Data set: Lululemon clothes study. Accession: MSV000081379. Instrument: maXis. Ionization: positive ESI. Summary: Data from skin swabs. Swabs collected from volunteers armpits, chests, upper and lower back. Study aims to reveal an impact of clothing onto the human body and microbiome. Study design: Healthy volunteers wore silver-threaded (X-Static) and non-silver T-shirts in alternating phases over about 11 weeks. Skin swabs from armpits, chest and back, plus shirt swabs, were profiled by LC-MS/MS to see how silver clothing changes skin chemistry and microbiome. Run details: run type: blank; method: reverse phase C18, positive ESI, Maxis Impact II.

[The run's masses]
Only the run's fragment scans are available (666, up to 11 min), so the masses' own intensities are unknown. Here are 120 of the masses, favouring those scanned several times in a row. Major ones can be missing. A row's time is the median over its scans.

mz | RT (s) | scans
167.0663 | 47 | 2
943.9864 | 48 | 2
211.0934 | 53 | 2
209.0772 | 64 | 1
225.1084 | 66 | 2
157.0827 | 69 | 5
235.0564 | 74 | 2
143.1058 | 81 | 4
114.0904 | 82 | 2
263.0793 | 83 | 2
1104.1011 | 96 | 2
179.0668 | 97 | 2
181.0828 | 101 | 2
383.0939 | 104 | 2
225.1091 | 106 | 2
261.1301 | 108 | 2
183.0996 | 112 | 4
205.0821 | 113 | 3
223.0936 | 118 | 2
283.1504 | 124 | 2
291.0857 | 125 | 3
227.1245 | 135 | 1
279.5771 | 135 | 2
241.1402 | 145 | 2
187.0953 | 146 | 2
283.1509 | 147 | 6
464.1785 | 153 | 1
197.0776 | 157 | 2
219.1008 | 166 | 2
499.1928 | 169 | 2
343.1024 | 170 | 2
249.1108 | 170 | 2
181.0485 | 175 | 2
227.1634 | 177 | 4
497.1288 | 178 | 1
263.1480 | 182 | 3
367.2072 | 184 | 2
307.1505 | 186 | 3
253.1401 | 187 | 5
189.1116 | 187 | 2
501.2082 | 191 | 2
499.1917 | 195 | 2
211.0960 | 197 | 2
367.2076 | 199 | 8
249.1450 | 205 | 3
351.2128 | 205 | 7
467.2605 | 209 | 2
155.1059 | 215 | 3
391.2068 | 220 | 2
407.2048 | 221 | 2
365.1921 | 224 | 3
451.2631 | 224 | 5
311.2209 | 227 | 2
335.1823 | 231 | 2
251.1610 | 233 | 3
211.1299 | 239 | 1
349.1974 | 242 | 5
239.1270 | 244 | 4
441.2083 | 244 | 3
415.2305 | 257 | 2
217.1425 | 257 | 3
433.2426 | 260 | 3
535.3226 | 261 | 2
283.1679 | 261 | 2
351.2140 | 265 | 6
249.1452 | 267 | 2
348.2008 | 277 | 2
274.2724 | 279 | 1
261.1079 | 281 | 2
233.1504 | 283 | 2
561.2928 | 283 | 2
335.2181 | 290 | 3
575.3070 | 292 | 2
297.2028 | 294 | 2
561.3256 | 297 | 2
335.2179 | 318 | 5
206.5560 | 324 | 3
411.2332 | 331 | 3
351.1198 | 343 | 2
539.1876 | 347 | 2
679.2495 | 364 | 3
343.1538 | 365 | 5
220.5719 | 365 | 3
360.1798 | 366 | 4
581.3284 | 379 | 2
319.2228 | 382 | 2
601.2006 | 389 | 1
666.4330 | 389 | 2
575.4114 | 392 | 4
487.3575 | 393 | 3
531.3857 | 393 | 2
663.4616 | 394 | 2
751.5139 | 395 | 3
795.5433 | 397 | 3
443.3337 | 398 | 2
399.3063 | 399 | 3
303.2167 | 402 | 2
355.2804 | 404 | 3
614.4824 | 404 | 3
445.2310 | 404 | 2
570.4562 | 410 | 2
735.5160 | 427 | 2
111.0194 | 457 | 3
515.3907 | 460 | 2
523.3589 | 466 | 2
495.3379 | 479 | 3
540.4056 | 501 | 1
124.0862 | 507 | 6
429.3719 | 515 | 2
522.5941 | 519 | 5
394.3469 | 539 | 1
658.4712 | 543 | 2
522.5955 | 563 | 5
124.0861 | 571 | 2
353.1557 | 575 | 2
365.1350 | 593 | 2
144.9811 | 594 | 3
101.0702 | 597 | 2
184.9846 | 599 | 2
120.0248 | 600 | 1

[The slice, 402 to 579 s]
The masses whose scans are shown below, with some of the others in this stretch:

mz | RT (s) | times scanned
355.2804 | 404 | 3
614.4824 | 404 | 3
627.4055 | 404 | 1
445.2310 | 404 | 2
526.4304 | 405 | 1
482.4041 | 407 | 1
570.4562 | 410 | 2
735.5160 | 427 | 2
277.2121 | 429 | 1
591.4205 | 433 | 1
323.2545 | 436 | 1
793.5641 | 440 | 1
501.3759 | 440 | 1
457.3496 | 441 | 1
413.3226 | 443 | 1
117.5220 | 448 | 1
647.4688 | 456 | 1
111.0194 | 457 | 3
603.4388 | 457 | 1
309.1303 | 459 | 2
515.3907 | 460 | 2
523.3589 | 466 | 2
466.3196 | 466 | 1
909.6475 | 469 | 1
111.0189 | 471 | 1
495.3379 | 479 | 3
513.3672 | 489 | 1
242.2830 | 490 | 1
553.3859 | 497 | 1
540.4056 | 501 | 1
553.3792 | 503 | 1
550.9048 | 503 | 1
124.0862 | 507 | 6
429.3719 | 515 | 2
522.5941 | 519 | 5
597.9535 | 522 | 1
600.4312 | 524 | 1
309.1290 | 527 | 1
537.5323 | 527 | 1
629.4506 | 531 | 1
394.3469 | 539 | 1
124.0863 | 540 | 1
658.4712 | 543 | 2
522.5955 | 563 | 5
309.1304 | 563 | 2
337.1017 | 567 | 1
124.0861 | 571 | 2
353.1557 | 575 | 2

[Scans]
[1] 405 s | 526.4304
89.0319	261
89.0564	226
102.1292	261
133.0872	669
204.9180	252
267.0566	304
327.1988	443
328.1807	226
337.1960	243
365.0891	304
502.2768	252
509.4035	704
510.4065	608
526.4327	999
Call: Ion formula probably C27H60NO8+. This scan alone may not settle the call. Much of the strong signal is not assigned to this ion.

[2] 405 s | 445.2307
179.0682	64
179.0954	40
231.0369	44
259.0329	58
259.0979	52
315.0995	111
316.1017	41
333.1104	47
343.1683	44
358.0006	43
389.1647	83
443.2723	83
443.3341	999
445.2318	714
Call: Ion formula probably C20H39NaO7P+. This ion alone may not settle the call.

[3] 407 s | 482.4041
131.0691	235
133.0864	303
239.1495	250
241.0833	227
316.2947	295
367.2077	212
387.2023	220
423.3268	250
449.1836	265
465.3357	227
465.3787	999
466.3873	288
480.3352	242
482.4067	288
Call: Composition C25H56NO7+; not identified further. This scan alone may not settle the call. Much of the strong signal is not assigned to this ion.

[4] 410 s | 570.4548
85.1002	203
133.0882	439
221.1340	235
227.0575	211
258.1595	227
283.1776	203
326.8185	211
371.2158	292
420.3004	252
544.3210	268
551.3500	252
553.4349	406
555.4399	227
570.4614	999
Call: Ion formula probably C29H64NO9+. This scan alone may not settle the call.

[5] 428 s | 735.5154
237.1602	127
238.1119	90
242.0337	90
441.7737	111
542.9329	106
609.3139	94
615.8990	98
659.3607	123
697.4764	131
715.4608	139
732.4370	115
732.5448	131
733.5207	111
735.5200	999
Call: Ion formula probably C37H76NaO12+. This ion alone may not settle the call.

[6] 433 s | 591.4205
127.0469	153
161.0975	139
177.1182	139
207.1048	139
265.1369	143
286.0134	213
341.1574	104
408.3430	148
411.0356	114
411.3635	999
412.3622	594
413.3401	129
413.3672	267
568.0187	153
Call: Likely formula C35H58O7 ([M+H]+, ion C35H59O7+). This scan alone may not settle the call.
Possible structures for C35H58O7 [M+H]+ (probability):
CCC(CCC(C)C1CCC2C3C(=O)C=C4CC(OC5OC(CO)C(O)C(O)C5O)CCC4(C)C3CCC12C)C(C)C: 33%
none of these: 67%
Fragment ions:
161.0975: C11H13O+
341.1574: C17H25O7+
411.3635: C29H47O+
413.3401: C28H45O2+

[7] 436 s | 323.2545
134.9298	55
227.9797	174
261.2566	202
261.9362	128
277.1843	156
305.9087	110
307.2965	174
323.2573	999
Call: Ion formula probably C20H35O3+. This ion alone may not settle the call.

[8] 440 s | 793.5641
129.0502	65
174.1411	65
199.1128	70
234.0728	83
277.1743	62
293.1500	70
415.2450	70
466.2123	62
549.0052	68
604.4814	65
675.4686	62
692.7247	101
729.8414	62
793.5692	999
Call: Composition C40H82NaO13+; not identified further. This ion alone may not settle the call.

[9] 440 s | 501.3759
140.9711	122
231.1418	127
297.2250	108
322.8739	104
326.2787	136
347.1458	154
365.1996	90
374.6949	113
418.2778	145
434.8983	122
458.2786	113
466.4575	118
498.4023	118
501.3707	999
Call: Ion formula probably C26H54NaO7+. This ion alone may not settle the call.

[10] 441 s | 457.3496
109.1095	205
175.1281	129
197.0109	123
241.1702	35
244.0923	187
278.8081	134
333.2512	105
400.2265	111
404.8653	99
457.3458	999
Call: Ion formula probably C24H50NaO6+. This ion alone may not settle the call.

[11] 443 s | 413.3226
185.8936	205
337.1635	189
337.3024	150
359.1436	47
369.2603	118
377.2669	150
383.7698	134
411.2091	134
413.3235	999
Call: Ion formula probably C22H46NaO5+. This ion alone may not settle the call.

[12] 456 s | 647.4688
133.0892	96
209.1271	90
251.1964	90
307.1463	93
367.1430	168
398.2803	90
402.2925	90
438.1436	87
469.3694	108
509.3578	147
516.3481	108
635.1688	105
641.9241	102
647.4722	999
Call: Ion formula probably C33H68NaO10+. This ion alone may not settle the call.

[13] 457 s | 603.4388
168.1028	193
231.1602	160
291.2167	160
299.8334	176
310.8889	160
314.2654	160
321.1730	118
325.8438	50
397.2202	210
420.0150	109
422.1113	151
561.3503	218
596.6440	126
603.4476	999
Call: Ion formula probably C31H64NaO9+. This ion alone may not settle the call. Much of the strong signal is not assigned to this ion.

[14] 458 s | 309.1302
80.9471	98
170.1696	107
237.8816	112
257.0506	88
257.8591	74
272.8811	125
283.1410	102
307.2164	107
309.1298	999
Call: Ion formula probably C14H22NaO6+. This ion alone may not settle the call.

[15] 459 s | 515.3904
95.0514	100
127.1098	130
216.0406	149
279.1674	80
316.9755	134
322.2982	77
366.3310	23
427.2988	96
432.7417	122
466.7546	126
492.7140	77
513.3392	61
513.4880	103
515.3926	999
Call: Ion formula probably C27H56NaO7+. This ion alone may not settle the call.

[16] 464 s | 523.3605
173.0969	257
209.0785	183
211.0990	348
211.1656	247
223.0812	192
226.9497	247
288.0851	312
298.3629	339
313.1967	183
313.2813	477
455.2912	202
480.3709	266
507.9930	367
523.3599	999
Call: Composition C28H52NaO7+; not identified further. This ion alone may not settle the call.

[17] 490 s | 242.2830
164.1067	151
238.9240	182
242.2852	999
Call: Ion formula probably C16H36N+. This scan alone may not settle the call.

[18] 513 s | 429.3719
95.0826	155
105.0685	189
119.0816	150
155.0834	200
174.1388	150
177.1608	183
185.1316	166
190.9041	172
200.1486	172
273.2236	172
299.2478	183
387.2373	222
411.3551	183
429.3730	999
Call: Ion formula probably C29H49O2+.

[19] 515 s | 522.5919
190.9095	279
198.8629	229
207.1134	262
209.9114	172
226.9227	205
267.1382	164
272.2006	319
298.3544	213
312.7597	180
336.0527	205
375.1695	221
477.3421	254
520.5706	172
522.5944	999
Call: Ion formula probably C36H76N+. This scan alone may not settle the call. Much of the strong signal is not assigned to this ion.

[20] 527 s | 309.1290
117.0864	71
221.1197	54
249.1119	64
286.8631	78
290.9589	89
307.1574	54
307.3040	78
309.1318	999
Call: Ion formula probably C14H22NaO6+. This ion alone may not settle the call.

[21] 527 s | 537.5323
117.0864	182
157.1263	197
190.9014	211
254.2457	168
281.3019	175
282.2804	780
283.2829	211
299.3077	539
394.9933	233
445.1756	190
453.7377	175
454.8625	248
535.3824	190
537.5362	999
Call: Composition C34H69N2O2+; not identified further. This scan alone may not settle the call. Much of the strong signal is not assigned to this ion.

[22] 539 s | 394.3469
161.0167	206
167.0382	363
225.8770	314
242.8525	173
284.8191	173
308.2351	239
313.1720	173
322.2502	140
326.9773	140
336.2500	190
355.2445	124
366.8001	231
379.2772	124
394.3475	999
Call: Ion formula probably C28H44N+. This scan alone may not settle the call. Much of the strong signal is not assigned to this ion.

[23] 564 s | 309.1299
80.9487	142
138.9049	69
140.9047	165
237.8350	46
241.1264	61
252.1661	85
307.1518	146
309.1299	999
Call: Composition C14H22NaO6+; not identified further. This ion alone may not settle the call.

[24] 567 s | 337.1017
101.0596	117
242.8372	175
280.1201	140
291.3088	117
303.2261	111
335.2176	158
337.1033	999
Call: Ion formula probably C18H18NaO5+. This ion alone may not settle the call.

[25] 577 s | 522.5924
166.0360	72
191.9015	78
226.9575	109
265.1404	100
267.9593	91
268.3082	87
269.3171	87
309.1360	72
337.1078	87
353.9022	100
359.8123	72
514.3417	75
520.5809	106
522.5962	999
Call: Ion formula probably C36H76N+. This scan alone may not settle the call.

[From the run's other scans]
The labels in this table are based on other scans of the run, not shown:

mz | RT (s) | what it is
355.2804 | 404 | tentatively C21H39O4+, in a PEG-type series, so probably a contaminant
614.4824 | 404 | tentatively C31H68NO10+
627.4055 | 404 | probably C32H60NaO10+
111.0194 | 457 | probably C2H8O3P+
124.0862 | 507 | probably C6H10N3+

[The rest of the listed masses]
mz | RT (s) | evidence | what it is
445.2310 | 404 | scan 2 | tentatively C20H39NaO7P+
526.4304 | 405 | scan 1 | tentatively C27H60NO8+ (the spectrum may be mixed)
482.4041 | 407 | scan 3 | probably C25H56NO7+ (the spectrum may be mixed)
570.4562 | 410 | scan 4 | tentatively C29H64NO9+
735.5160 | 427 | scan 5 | tentatively C37H76NaO12+
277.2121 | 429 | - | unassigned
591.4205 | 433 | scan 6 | probably C35H58O7 [M+H]+
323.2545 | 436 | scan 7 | tentatively C20H35O3+
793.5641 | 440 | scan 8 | probably C40H82NaO13+
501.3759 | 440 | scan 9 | tentatively C26H54NaO7+
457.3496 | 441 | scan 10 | tentatively C24H50NaO6+
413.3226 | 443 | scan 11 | tentatively C22H46NaO5+
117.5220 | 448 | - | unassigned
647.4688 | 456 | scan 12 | tentatively C33H68NaO10+
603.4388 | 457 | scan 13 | tentatively C31H64NaO9+ (the spectrum may be mixed)
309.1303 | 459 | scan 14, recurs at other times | tentatively C14H22NaO6+ (perhaps background, or a peak's tail)
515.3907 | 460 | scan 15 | tentatively C27H56NaO7+
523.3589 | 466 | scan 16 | probably C28H52NaO7+
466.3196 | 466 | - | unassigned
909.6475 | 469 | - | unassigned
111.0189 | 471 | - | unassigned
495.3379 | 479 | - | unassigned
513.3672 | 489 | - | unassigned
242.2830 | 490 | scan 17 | tentatively C16H36N+
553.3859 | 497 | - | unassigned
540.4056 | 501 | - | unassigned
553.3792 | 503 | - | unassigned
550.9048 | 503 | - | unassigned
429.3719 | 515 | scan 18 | tentatively C29H49O2+
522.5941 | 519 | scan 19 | tentatively C36H76N+ (the spectrum may be mixed)
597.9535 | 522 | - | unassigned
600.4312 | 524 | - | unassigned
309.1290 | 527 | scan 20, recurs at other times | tentatively C14H22NaO6+ (perhaps background, or a peak's tail)
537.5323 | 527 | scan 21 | probably C34H69N2O2+ (the spectrum may be mixed)
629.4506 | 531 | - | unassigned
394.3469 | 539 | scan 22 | tentatively C28H44N+ (the spectrum may be mixed)
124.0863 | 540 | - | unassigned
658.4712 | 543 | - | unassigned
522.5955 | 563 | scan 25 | tentatively C36H76N+
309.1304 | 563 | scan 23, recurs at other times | probably C14H22NaO6+ (perhaps background, or a peak's tail)
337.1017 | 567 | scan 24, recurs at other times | tentatively C18H18NaO5+ (perhaps background, or a peak's tail)
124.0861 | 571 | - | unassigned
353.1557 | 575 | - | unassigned